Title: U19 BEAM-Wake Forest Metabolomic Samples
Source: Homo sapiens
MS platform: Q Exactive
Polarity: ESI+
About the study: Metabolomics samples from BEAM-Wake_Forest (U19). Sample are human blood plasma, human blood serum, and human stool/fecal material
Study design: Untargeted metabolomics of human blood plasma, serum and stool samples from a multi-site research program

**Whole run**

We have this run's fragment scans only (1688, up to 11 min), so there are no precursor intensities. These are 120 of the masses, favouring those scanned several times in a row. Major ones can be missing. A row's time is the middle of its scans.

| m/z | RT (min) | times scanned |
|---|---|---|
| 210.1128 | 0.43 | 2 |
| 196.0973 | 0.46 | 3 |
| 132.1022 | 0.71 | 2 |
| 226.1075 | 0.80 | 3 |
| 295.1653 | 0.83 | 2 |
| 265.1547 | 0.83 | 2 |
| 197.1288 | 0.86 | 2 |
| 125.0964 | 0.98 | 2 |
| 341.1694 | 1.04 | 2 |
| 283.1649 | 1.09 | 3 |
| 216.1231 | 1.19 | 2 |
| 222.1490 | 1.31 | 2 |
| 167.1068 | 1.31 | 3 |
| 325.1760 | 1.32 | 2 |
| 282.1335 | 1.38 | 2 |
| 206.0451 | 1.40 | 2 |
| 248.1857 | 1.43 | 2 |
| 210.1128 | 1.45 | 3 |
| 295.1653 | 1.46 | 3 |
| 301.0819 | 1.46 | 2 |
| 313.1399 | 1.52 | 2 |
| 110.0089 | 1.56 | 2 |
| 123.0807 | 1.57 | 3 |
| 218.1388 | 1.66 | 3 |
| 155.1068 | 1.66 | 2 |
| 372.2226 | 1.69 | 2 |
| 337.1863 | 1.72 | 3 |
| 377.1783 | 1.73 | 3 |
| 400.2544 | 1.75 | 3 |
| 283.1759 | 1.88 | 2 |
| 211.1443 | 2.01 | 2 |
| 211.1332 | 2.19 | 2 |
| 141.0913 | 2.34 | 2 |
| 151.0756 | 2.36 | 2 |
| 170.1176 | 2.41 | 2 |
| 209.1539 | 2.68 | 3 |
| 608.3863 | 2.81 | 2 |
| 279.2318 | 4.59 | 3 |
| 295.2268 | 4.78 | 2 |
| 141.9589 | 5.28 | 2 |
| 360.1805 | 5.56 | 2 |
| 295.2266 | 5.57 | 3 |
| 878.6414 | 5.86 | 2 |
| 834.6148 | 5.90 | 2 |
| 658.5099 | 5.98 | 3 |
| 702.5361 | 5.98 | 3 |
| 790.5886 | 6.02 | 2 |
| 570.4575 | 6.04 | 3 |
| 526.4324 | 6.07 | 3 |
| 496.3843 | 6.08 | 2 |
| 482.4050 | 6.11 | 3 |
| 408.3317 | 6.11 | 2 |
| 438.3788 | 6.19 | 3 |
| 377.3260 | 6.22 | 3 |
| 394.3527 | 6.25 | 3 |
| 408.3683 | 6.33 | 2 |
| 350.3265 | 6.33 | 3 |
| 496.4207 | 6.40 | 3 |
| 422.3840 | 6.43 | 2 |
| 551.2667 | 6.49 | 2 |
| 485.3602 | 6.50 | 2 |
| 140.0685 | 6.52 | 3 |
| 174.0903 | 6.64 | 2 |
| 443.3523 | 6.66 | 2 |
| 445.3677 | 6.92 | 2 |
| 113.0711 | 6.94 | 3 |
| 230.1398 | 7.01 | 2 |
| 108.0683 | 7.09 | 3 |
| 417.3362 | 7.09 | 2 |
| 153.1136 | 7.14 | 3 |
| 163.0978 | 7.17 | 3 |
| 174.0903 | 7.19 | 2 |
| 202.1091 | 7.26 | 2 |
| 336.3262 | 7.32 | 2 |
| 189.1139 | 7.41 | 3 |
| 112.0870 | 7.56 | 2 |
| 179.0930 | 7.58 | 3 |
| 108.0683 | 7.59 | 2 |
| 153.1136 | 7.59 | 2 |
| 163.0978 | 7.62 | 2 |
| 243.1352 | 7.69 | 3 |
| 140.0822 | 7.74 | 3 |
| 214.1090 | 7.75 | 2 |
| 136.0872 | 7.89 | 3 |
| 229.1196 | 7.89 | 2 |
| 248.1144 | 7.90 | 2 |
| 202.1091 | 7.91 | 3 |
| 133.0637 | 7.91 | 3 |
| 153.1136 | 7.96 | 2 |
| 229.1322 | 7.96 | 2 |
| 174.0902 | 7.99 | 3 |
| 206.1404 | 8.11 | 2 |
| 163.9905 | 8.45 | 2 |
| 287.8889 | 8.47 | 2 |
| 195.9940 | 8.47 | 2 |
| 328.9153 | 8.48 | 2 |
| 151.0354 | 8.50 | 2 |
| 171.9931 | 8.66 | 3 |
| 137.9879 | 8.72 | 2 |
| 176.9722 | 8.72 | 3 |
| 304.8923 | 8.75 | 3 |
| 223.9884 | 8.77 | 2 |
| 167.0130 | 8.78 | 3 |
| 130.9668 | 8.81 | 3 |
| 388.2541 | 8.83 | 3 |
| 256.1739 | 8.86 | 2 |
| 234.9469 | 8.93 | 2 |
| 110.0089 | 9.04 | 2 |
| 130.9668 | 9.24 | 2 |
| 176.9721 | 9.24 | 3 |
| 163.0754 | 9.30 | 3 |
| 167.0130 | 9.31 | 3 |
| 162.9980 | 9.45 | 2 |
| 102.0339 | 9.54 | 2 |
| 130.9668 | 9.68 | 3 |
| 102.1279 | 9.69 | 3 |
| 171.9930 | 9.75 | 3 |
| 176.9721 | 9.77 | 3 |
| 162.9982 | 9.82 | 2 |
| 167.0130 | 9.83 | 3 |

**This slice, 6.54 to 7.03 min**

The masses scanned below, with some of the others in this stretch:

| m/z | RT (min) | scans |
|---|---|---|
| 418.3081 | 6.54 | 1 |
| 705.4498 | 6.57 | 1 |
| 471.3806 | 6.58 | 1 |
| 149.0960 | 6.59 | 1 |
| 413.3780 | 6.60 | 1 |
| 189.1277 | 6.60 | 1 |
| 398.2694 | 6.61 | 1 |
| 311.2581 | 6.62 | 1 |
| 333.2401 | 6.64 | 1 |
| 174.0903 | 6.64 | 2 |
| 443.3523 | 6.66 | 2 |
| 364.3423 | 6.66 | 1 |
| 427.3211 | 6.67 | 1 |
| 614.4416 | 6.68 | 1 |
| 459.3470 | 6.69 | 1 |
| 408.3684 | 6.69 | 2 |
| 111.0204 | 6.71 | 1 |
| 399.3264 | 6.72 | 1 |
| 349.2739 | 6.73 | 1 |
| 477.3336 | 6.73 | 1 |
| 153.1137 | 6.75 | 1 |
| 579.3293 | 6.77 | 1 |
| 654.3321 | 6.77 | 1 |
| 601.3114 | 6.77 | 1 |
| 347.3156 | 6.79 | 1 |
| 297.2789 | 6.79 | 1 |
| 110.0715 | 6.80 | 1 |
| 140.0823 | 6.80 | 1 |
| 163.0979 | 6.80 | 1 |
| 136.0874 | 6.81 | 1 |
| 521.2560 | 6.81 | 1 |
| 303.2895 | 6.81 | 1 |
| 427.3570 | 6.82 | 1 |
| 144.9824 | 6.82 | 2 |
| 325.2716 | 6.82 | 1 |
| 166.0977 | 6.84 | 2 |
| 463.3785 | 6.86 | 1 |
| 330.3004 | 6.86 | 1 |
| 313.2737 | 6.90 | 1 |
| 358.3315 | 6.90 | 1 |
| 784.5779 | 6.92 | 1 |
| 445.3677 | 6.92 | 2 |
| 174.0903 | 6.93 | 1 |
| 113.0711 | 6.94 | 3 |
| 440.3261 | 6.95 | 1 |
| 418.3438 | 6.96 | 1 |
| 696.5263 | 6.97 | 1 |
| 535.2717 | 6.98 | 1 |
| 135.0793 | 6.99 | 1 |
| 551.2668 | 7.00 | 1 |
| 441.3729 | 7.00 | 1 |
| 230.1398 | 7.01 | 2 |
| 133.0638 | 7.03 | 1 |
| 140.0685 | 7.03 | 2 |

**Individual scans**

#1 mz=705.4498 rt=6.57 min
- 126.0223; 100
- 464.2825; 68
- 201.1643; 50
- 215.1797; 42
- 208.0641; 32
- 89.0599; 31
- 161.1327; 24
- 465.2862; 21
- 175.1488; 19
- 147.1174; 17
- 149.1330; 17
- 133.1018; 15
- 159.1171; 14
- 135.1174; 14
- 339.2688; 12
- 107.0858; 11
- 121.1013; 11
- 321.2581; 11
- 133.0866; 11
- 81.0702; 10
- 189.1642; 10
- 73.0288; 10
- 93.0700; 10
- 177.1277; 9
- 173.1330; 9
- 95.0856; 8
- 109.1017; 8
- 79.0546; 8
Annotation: By mass alone: 173.1330 C13H17+, 161.1327 C12H17+, 159.1171 C12H15+, 149.1330 C11H17+, 147.1174 C11H15+, 135.1174 C10H15+, 133.1018 C10H13+, 121.1013 C9H13+, 109.1017 C8H13+, 107.0858 C8H11+, 95.0856 C7H11+, 93.0700 C7H9+, 89.0599 C4H9O2+, 81.0702 C6H9+, 79.0546 C6H7+, 73.0288 C3H5O2+. Often a marker: 89.0599 (polyethylene glycol unit); isomers are possible. No formula scored well. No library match.

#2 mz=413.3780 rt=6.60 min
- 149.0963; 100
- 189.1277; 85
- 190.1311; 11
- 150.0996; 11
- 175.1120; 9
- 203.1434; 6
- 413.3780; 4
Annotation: Ion formula C29H49O+; adduct and structure open. Likely class: Prenol lipids.
Peak formulas, by exact mass:
- 149.0963 = C10H13O+
- 175.1120 = C12H15O+
- 189.1277 = C13H17O+
- 203.1434 = C14H19O+
- 413.3780 = precursor

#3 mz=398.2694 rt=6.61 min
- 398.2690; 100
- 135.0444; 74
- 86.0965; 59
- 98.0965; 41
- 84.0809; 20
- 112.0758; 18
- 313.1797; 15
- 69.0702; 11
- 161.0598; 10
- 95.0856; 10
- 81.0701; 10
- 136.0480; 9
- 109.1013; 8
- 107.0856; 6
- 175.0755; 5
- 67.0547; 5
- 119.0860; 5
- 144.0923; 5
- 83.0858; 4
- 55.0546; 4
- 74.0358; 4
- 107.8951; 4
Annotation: Likely formula C25H35NO3 ([M+H]+, ion C25H36NO3+). Likely class: Benzodioxoles.
Peak formulas, by exact mass:
- 55.0546 = C4H7+
- 67.0547 = C5H7+
- 69.0702 = C5H9+
- 81.0701 = C6H9+
- 83.0858 = C6H11+
- 84.0809 = C5H10N+
- 86.0965 = C5H12N+
- 95.0856 = C7H11+
- 98.0965 = C6H12N+
- 107.0856 = C8H11+
- 109.1013 = C8H13+
- 112.0758 = C6H10NO+
- 119.0860 = C9H11+
- 135.0444 = C8H7O2+
- 161.0598 = C10H9O2+
- 175.0755 = C11H11O2+
- 313.1797 = C20H25O3+
- 398.2690 = precursor
Possible structures for C25H35NO3 [M+H]+ (probability):
- O=C(C=CCCCCCCCCC=Cc1ccc2c(c1)OCO2)N1CCCCC1 (0.48)
- something else (0.52)

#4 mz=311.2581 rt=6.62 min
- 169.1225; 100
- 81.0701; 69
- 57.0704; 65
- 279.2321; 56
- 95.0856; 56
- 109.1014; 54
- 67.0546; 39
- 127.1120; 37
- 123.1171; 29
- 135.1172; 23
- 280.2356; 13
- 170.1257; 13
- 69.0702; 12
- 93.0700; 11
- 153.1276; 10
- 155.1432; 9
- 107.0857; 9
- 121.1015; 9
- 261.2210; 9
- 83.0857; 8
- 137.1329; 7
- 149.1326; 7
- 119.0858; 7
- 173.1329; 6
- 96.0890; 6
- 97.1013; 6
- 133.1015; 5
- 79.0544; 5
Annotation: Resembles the [M+H-H2O]+ spectrum of FA 18:1;O methyl ester (m/z 295.2632); the precursor differs by +O. Ion formula C19H35O3+. Treat the relationship as a lead only.
Peak formulas, by exact mass:
- 57.0704 = C4H9+
- 67.0546 = C5H7+
- 69.0702 = C5H9+
- 79.0544 = C6H7+
- 81.0701 = C6H9+
- 83.0857 = C6H11+
- 93.0700 = C7H9+
- 95.0856 = C7H11+
- 97.1013 = C7H13+
- 107.0857 = C8H11+
- 109.1014 = C8H13+
- 119.0858 = C9H11+
- 121.1015 = C9H13+
- 123.1171 = C9H15+
- 127.1120 = C8H15O+
- 133.1015 = C10H13+
- 135.1172 = C10H15+
- 137.1329 = C10H17+
- 149.1326 = C11H17+
- 153.1276 = C10H17O+
- 169.1225 = C10H17O2+
- 261.2210 = C18H29O+
- 279.2321 = C18H31O2+

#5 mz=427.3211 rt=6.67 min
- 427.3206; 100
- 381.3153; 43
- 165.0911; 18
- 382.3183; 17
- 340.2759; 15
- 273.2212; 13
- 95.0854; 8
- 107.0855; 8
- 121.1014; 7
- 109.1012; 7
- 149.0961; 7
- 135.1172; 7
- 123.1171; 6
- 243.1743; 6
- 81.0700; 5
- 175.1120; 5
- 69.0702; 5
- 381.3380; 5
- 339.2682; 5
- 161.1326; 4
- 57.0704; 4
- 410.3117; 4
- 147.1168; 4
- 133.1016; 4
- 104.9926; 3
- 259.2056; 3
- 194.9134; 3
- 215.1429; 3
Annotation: Likely formula C28H42O3 ([M+H]+, ion C28H43O3+).
Peak formulas, by exact mass:
- 57.0704 = C4H9+
- 69.0702 = C5H9+
- 81.0700 = C6H9+
- 95.0854 = C7H11+
- 107.0855 = C8H11+
- 109.1012 = C8H13+
- 121.1014 = C9H13+
- 123.1171 = C9H15+
- 133.1016 = C10H13+
- 135.1172 = C10H15+
- 147.1168 = C11H15+
- 149.0961 = C10H13O+
- 161.1326 = C12H17+
- 165.0911 = C10H13O2+
- 175.1120 = C12H15O+
- 215.1429 = C15H19O+
- 243.1743 = C17H23O+
- 259.2056 = C18H27O+
- 273.2212 = C19H29O+
- 339.2682 = C24H35O+
- 340.2759 = C24H36O+•
- 381.3153 = C27H41O+
- 427.3206 = precursor
Possible structures for C28H42O3 [M+H]+ (probability):
- CC1(C)CCCC2(C)C1CCC1(C)C3CCC4(C)CCC(C(=O)O)CC4C3=CC(=O)C12 (0.31)
- something else (0.69)

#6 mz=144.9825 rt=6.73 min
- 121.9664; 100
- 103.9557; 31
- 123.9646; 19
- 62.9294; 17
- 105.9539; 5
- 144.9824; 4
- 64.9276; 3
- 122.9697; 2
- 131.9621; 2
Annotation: Reads as inorganic or metal-containing ion.

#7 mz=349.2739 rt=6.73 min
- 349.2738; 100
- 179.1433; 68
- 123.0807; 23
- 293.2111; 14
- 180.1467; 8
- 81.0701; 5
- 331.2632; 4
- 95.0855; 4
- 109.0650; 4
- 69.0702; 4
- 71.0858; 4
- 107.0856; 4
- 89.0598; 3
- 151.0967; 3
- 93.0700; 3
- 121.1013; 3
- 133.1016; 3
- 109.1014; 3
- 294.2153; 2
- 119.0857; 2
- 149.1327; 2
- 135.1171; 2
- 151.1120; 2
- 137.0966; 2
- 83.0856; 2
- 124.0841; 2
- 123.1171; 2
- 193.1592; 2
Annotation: [M+H]+ of C22H36O3; a weak lead is 12,15-Epoxy-13,14-dimethyleicosa-10,12,14-trienoic acid, CCCCCc1oc(C=CCCCCCCCCC(=O)O)c(C)c1C or something close to it.
Peak formulas, by exact mass:
- 69.0702 = C5H9+
- 71.0858 = C5H11+
- 81.0701 = C6H9+
- 93.0700 = C7H9+
- 95.0855 = C7H11+
- 107.0856 = C8H11+
- 109.0650 = C7H9O+
- 121.1013 = C9H13+
- 123.0807 = C8H11O+
- 133.1016 = C10H13+
- 179.1433 = C12H19O+
- 293.2111 = C18H29O3+
- 331.2632 = C22H35O2+
- 349.2738 = precursor

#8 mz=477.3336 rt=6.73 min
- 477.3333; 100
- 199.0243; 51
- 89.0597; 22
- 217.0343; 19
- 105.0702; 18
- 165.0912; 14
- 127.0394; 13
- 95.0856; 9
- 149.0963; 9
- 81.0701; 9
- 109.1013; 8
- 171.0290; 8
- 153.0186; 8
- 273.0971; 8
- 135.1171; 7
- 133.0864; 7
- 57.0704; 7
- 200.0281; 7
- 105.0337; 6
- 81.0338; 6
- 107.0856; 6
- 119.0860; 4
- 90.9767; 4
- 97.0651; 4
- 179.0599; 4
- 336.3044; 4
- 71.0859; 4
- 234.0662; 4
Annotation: Likely formula C30H46O3 ([M+Na]+, ion C30H46NaO3+). Likely class: Prenol lipids. This ion alone may not settle the call.
Peak formulas, by exact mass:
- 57.0704 = C4H9+
- 71.0859 = C5H11+
- 81.0338 = C5H5O+
- 81.0701 = C6H9+
- 95.0856 = C7H11+
- 97.0651 = C6H9O+
- 105.0337 = C7H5O+
- 105.0702 = C8H9+
- 107.0856 = C8H11+
- 109.1013 = C8H13+
- 119.0860 = C9H11+
- 127.0394 = C6H7O3+
- 135.1171 = C10H15+
- 149.0963 = C10H13O+
- 165.0912 = C10H13O2+
- 477.3333 = precursor

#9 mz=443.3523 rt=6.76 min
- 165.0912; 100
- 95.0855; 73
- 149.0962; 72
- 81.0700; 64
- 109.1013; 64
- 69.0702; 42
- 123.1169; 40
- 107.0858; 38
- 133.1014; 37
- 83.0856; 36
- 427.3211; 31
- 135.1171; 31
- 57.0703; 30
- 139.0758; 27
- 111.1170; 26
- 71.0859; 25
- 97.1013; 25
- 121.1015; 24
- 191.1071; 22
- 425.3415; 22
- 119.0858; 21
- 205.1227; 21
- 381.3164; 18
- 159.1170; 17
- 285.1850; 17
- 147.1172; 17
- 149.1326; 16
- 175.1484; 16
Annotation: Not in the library, but it fragments like 11-oxo-alpha-amyrin (CC1CCC2(C)CCC3(C)C(=CC(=O)C4C5(C)CCC(O)C(C)(C)C5CCC43C)C2C1C) offset by +1.9793 = +O -CH2. Ion C29H47O3+, neutral C29H46O3. The scaffold is a hypothesis.
Peak formulas, by exact mass:
- 57.0703 = C4H9+
- 69.0702 = C5H9+
- 81.0700 = C6H9+
- 83.0856 = C6H11+
- 95.0855 = C7H11+
- 107.0858 = C8H11+
- 109.1013 = C8H13+
- 119.0858 = C9H11+
- 121.1015 = C9H13+
- 123.1169 = C9H15+
- 133.1014 = C10H13+
- 135.1171 = C10H15+
- 147.1172 = C11H15+
- 149.0962 = C10H13O+
- 149.1326 = C11H17+
- 159.1170 = C12H15+
- 165.0912 = C10H13O2+
- 175.1484 = C13H19+

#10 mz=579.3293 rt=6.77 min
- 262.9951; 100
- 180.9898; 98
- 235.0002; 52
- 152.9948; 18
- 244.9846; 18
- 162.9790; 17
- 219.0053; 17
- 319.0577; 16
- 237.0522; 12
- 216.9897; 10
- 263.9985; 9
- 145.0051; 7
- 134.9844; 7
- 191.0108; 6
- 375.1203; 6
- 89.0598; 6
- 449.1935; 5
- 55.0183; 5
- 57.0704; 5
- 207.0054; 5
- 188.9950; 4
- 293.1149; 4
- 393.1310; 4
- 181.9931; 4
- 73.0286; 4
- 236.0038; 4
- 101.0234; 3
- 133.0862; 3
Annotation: Best ion formula, uncertain: C28H52O10P+.
Peak formulas, by exact mass:
- 55.0183 = C3H3O+
- 57.0704 = C4H9+
- 73.0286 = C3H5O2+
- 89.0598 = C4H9O2+
- 134.9844 = C3H4O4P+
- 145.0051 = C5H6O3P+
- 152.9948 = C3H6O5P+
- 162.9790 = C4H4O5P+
- 180.9898 = C4H6O6P+
- 188.9950 = C6H6O5P+
- 191.0108 = C6H8O5P+
- 207.0054 = C6H8O6P+
- 216.9897 = C7H6O6P+
- 219.0053 = C7H8O6P+
- 235.0002 = C7H8O7P+
- 237.0522 = C8H14O6P+
- 244.9846 = C8H6O7P+
- 262.9951 = C8H8O8P+
- 293.1149 = C12H22O6P+
- 393.1310 = C16H26O9P+
- 449.1935 = C20H34O9P+

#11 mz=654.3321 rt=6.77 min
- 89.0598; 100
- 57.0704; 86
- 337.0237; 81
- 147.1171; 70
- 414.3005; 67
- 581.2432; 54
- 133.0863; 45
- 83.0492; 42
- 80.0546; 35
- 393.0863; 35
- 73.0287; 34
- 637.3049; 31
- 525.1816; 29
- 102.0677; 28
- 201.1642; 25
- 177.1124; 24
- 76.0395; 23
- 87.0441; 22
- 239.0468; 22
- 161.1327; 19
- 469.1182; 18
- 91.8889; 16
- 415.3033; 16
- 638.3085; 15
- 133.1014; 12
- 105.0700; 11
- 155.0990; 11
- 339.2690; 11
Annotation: Best ion formula, uncertain: C33H54NO8P2+.
Peak formulas, by exact mass:
- 57.0704 = C4H9+
- 73.0287 = C3H5O2+
- 83.0492 = C5H7O+
- 87.0441 = C4H7O2+
- 105.0700 = C8H9+
- 133.1014 = C10H13+
- 147.1171 = C11H15+
- 161.1327 = C12H17+
- 201.1642 = C15H21+
- 239.0468 = C11H12O4P+
- 337.0237 = C11H15O8P2+
- 339.2690 = C24H35O+
- 393.0863 = C15H23O8P2+
- 414.3005 = C26H40NO3+
- 469.1182 = C21H27O8P2+
- 525.1816 = C25H35O8P2+
- 581.2432 = C29H43O8P2+
- 637.3049 = C33H51O8P2+

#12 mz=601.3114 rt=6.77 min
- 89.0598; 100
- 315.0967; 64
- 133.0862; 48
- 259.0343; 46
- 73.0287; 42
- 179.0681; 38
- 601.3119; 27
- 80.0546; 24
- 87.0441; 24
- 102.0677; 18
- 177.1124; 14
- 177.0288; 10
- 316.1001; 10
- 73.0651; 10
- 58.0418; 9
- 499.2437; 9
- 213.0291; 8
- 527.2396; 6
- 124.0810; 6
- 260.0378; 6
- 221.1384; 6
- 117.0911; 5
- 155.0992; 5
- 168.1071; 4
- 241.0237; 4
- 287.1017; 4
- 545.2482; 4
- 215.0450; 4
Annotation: Best ion formula, uncertain: C28H51NaO10P+. This scan alone may not settle the call.
Peak formulas, by exact mass:
- 73.0287 = C3H5O2+
- 73.0651 = C4H9O+
- 87.0441 = C4H7O2+
- 89.0598 = C4H9O2+
- 117.0911 = C6H13O2+
- 133.0862 = C6H13O3+
- 177.0288 = C4H11NaO4P+
- 177.1124 = C8H17O4+
- 179.0681 = C8H12NaO3+
- 213.0291 = C7H11NaO4P+
- 215.0450 = C7H13NaO4P+
- 221.1384 = C10H21O5+
- 241.0237 = C8H11NaO5P+
- 259.0343 = C8H13NaO6P+
- 287.1017 = C11H21NaO5P+
- 315.0967 = C12H21NaO6P+
- 499.2437 = C23H41NaO8P+
- 527.2396 = C24H41NaO9P+
- 545.2482 = C24H43NaO10P+
- 601.3119 = precursor

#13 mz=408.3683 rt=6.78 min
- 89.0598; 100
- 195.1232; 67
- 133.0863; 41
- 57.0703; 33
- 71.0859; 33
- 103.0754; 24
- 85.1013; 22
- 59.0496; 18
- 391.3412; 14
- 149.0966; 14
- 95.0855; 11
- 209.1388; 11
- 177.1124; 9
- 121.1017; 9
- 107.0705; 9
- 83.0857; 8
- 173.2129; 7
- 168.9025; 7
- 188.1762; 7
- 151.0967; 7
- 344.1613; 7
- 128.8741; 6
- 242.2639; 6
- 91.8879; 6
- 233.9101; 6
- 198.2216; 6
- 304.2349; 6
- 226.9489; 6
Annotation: [M+NH4]+ of C22H46O5; a weak lead is 2-[2-[2-(2-tetradecoxyethoxy)ethoxy]ethoxy]ethanol, CCCCCCCCCCCCCCOCCOCCOCCOCCO or something close to it. Likely class: Organooxygen compounds.
Peak formulas, by exact mass:
- 57.0703 = C4H9+
- 59.0496 = C3H7O+
- 71.0859 = C5H11+
- 83.0857 = C6H11+
- 85.1013 = C6H13+
- 95.0855 = C7H11+
- 103.0754 = C5H11O2+
- 107.0705 = C4H11O3+
- 121.1017 = C9H13+
- 149.0966 = C10H13O+
- 151.0967 = C6H15O4+
- 195.1232 = C8H19O5+
- 198.2216 = C13H28N+
- 209.1388 = C9H21O5+
- 391.3412 = C22H47O5+

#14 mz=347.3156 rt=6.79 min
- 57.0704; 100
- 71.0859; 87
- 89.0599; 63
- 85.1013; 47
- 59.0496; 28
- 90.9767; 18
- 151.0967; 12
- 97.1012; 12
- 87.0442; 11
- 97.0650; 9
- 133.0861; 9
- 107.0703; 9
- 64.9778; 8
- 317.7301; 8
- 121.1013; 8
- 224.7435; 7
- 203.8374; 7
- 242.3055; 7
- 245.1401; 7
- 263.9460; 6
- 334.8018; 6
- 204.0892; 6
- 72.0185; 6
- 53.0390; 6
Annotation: [M+H]+ of C20H42O4; a weak lead is 2-[2-(2-tetradecoxyethoxy)ethoxy]ethanol, CCCCCCCCCCCCCCOCCOCCOCCO or something close to it.
Peak formulas, by exact mass:
- 53.0390 = C4H5+
- 57.0704 = C4H9+
- 59.0496 = C3H7O+
- 71.0859 = C5H11+
- 85.1013 = C6H13+
- 87.0442 = C4H7O2+
- 97.0650 = C6H9O+
- 97.1012 = C7H13+
- 107.0703 = C4H11O3+
- 121.1013 = C9H13+
- 151.0967 = C6H15O4+

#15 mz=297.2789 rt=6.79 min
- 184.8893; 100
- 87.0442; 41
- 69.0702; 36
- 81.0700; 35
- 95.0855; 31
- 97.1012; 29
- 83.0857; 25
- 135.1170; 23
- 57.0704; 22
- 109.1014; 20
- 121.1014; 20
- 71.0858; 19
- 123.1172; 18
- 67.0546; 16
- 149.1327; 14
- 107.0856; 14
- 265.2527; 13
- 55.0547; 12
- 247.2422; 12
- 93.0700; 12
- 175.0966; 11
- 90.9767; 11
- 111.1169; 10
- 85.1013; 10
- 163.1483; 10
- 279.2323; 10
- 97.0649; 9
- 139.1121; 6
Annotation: Ion formula C19H37O2+; adduct and structure open.
Peak formulas, by exact mass:
- 55.0547 = C4H7+
- 57.0704 = C4H9+
- 67.0546 = C5H7+
- 69.0702 = C5H9+
- 71.0858 = C5H11+
- 81.0700 = C6H9+
- 83.0857 = C6H11+
- 85.1013 = C6H13+
- 87.0442 = C4H7O2+
- 93.0700 = C7H9+
- 95.0855 = C7H11+
- 97.0649 = C6H9O+
- 97.1012 = C7H13+
- 107.0856 = C8H11+
- 109.1014 = C8H13+
- 111.1169 = C8H15+
- 121.1014 = C9H13+
- 123.1172 = C9H15+
- 135.1170 = C10H15+
- 139.1121 = C9H15O+
- 149.1327 = C11H17+
- 163.1483 = C12H19+
- 247.2422 = C18H31+
- 265.2527 = C18H33O+

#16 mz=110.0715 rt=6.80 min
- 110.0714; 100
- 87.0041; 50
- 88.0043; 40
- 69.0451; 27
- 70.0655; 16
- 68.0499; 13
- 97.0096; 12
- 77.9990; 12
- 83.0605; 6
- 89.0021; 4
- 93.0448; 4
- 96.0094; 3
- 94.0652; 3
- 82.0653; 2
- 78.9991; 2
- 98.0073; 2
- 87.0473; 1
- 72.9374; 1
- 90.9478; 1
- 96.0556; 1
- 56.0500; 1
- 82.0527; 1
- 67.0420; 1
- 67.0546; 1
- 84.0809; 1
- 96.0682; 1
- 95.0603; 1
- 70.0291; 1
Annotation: Ion formula C5H8N3+; adduct and structure open. This scan alone may not settle the call.

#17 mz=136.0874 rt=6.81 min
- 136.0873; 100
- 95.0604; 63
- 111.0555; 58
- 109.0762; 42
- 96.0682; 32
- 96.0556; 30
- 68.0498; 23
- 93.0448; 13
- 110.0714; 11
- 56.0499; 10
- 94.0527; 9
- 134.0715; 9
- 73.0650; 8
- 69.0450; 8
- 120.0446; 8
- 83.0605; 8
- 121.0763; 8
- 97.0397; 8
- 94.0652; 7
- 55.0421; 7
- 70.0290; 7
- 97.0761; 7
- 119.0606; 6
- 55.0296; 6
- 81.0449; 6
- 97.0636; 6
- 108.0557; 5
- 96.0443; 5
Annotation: Best ion formula, uncertain: C7H10N3+.
Peak formulas, by exact mass:
- 55.0296 = C2H3N2+
- 56.0499 = C3H6N+
- 68.0498 = C4H6N+
- 69.0450 = C3H5N2+
- 81.0449 = C4H5N2+
- 83.0605 = C4H7N2+
- 93.0448 = C5H5N2+
- 94.0527 = C5H6N2+•
- 94.0652 = C6H8N+
- 95.0604 = C5H7N2+
- 96.0556 = C4H6N3+
- 97.0761 = C5H9N2+
- 108.0557 = C5H6N3+
- 109.0762 = C6H9N2+
- 110.0714 = C5H8N3+
- 119.0606 = C7H7N2+
- 136.0873 = precursor

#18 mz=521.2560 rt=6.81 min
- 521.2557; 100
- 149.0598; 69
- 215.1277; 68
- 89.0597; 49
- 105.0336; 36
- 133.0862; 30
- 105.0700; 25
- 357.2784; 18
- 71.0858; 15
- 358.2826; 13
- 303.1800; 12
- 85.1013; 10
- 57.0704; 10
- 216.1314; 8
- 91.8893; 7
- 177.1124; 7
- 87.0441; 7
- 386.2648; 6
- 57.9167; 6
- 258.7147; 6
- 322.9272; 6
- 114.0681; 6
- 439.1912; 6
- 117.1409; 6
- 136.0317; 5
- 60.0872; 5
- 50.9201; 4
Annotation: By mass alone: 133.0862 C6H13O3+, 105.0700 C8H9+, 89.0597 C4H9O2+, 87.0441 C4H7O2+, 85.1013 C6H13+, 71.0858 C5H11+, 57.0704 C4H9+. Often a marker: 133.0862 (polyethylene glycol unit), 89.0597 (polyethylene glycol unit); isomers are possible. Ranked ion formulas (unconfirmed): C28H41O7S+, score 0.18. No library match.

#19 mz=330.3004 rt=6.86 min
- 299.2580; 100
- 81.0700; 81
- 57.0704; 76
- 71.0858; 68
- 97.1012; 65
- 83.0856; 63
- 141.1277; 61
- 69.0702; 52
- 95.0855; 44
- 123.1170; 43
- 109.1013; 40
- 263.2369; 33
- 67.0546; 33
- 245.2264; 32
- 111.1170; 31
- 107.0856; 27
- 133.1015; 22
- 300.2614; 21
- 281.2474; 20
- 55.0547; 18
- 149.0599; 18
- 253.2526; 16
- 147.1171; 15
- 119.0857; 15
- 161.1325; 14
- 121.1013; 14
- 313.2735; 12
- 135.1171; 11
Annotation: Likely formula C19H36O3 ([M+NH4]+, ion C19H40NO3+).
Peak formulas, by exact mass:
- 55.0547 = C4H7+
- 57.0704 = C4H9+
- 67.0546 = C5H7+
- 69.0702 = C5H9+
- 71.0858 = C5H11+
- 81.0700 = C6H9+
- 83.0856 = C6H11+
- 95.0855 = C7H11+
- 97.1012 = C7H13+
- 107.0856 = C8H11+
- 109.1013 = C8H13+
- 111.1170 = C8H15+
- 119.0857 = C9H11+
- 121.1013 = C9H13+
- 123.1170 = C9H15+
- 133.1015 = C10H13+
- 135.1171 = C10H15+
- 141.1277 = C9H17O+
- 147.1171 = C11H15+
- 161.1325 = C12H17+
- 245.2264 = C18H29+
- 253.2526 = C17H33O+
- 263.2369 = C18H31O+
- 281.2474 = C18H33O2+
- 299.2580 = C18H35O3+
- 313.2735 = C19H37O3+

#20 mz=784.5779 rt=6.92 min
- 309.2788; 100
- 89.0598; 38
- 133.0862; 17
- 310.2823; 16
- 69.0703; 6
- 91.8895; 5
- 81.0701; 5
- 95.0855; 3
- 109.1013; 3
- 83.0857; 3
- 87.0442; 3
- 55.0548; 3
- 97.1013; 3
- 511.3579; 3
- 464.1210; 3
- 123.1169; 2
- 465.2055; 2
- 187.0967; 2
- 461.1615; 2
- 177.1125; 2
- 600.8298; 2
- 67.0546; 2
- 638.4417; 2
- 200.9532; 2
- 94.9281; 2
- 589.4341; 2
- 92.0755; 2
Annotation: Likely formula C40H78O13 ([M+NH4]+, ion C40H82NO13+).
Peak formulas, by exact mass:
- 69.0703 = C5H9+
- 81.0701 = C6H9+
- 89.0598 = C4H9O2+
- 133.0862 = C6H13O3+
- 309.2788 = C20H37O2+
Possible structures for C40H78O13 [M+NH4]+ (probability):
- CCCCCCCCC=CCCCCCCCC(=O)OCCOCCOCCOCCOCCOCCOCCOCCOCCOCCOCCO (in silico) (0.20)
- something else (0.80)

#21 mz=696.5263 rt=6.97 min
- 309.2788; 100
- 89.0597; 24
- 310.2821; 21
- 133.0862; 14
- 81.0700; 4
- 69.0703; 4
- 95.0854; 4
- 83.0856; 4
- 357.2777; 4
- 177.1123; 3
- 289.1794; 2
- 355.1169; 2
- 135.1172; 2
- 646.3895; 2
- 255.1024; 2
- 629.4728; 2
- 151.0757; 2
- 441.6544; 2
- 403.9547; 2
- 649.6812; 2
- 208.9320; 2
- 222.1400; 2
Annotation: [M+NH4]+ of C36H70O11; a weak lead is CCCCCCCCC=CCCCCCCCC(=O)OCCOCCOCCOCCOCCOCCOCCOCCOCCO or something close to it.
Peak formulas, by exact mass:
- 81.0700 = C6H9+
- 89.0597 = C4H9O2+
- 133.0862 = C6H13O3+
- 309.2788 = C20H37O2+

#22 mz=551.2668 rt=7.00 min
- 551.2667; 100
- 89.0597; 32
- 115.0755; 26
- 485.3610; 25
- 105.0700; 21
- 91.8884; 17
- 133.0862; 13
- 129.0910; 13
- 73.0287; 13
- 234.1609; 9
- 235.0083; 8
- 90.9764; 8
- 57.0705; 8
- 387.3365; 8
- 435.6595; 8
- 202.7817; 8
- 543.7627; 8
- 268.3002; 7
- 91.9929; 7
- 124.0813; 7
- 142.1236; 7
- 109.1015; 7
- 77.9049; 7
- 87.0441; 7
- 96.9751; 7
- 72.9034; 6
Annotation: By mass alone: 133.0862 C6H13O3+, 129.0910 C7H13O2+, 115.0755 C6H11O2+, 109.1015 C8H13+, 105.0700 C8H9+, 89.0597 C4H9O2+, 87.0441 C4H7O2+, 73.0287 C3H5O2+, 57.0705 C4H9+. Often a marker: 133.0862 (polyethylene glycol unit), 89.0597 (polyethylene glycol unit); isomers are possible. No formula scored well. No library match.

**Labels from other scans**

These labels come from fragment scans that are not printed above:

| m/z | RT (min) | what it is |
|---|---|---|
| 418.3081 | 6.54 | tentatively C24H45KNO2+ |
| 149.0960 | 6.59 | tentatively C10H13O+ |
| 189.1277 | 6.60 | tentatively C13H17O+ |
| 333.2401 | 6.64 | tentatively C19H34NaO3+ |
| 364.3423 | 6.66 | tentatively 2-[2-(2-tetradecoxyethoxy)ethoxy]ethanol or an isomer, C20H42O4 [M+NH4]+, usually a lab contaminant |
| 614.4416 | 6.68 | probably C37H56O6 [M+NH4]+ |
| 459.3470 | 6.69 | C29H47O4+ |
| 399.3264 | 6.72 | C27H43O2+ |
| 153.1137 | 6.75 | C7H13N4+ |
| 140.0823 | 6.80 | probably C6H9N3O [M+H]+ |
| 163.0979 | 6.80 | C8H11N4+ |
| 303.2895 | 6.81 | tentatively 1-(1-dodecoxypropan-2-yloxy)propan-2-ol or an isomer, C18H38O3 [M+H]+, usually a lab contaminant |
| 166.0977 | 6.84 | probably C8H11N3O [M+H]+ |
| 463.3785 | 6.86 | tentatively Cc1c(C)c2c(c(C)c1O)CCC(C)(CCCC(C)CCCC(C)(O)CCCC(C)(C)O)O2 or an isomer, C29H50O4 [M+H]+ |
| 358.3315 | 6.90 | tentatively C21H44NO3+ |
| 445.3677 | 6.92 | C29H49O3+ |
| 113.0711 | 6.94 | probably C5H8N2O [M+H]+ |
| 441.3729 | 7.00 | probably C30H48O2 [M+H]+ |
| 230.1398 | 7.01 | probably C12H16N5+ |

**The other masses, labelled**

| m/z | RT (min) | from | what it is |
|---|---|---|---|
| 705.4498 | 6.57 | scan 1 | not assigned |
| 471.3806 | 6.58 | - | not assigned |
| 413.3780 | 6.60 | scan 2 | C29H49O+ |
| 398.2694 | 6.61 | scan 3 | probably C25H35NO3 [M+H]+ |
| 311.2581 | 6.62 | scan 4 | C19H35O3+ |
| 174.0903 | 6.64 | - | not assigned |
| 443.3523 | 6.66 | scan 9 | C29H47O3+ |
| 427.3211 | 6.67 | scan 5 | probably C28H42O3 [M+H]+ |
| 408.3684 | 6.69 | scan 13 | tentatively 2-[2-[2-(2-tetradecoxyethoxy)ethoxy]ethoxy]ethanol or an isomer, C22H46O5 [M+NH4]+, usually a lab contaminant |
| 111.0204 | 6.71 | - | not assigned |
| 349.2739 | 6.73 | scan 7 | tentatively 12,15-Epoxy-13,14-dimethyleicosa-10,12,14-trienoic acid or an isomer, C22H36O3 [M+H]+ |
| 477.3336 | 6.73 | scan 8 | probably C30H46O3 [M+Na]+ |
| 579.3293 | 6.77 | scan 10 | tentatively C28H52O10P+ |
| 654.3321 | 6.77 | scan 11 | tentatively C33H54NO8P2+ |
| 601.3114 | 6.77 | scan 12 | tentatively C28H51NaO10P+ |
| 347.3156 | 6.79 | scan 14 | tentatively 2-[2-(2-tetradecoxyethoxy)ethoxy]ethanol or an isomer, C20H42O4 [M+H]+, usually a lab contaminant |
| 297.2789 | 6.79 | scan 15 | C19H37O2+ |
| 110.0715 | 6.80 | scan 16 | probably C5H8N3+ |
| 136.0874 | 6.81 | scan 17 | tentatively C7H10N3+ |
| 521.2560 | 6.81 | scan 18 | not assigned |
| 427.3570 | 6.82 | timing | probably [M+H-2H2O]+ of the molecule that gives 463.3785 (C29H50O4) |
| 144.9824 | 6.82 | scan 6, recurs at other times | probably an inorganic or metal-containing ion (perhaps background, or a peak's tail) |
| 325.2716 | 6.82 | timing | probably [M+Na]+ of the molecule that gives 303.2895 (tentatively 1-(1-dodecoxypropan-2-yloxy)propan-2-ol or an isomer), usually a lab contaminant |
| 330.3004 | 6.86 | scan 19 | probably C19H36O3 [M+NH4]+ |
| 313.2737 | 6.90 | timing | probably [M+H]+ of the molecule that gives 330.3004 (C19H36O3) |
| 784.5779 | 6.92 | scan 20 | probably C40H78O13 [M+NH4]+ |
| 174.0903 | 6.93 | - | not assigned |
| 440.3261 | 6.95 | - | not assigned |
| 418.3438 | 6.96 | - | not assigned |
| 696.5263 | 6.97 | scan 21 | tentatively CCCCCCCCC=CCCCCCCCC(=O)OCCOCCOCCOCCOCCOCCOCCOCCOCCO or an isomer, C36H70O11 [M+NH4]+, usually a lab contaminant |
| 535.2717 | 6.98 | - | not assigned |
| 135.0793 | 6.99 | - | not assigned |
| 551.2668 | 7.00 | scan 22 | not assigned |
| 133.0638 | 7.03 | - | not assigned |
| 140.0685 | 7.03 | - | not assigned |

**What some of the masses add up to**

- At 6.81 min, 2 masses probably come from one molecule, tentatively 1-(1-dodecoxypropan-2-yloxy)propan-2-ol or an isomer (C18H38O3), usually a lab contaminant: 303.2895 [M+H]+ and 325.2716 [M+Na]+.
- At 6.86 min, 2 masses probably come from one molecule, tentatively Cc1c(C)c2c(c(C)c1O)CCC(C)(CCCC(C)CCCC(C)(O)CCCC(C)(C)O)O2 or an isomer (C29H50O4): 463.3785 [M+H]+ and 427.3570 [M+H-2H2O]+.
- At 6.86 min, 2 masses probably come from one molecule, C19H36O3: 330.3004 [M+NH4]+ and 313.2737 [M+H]+.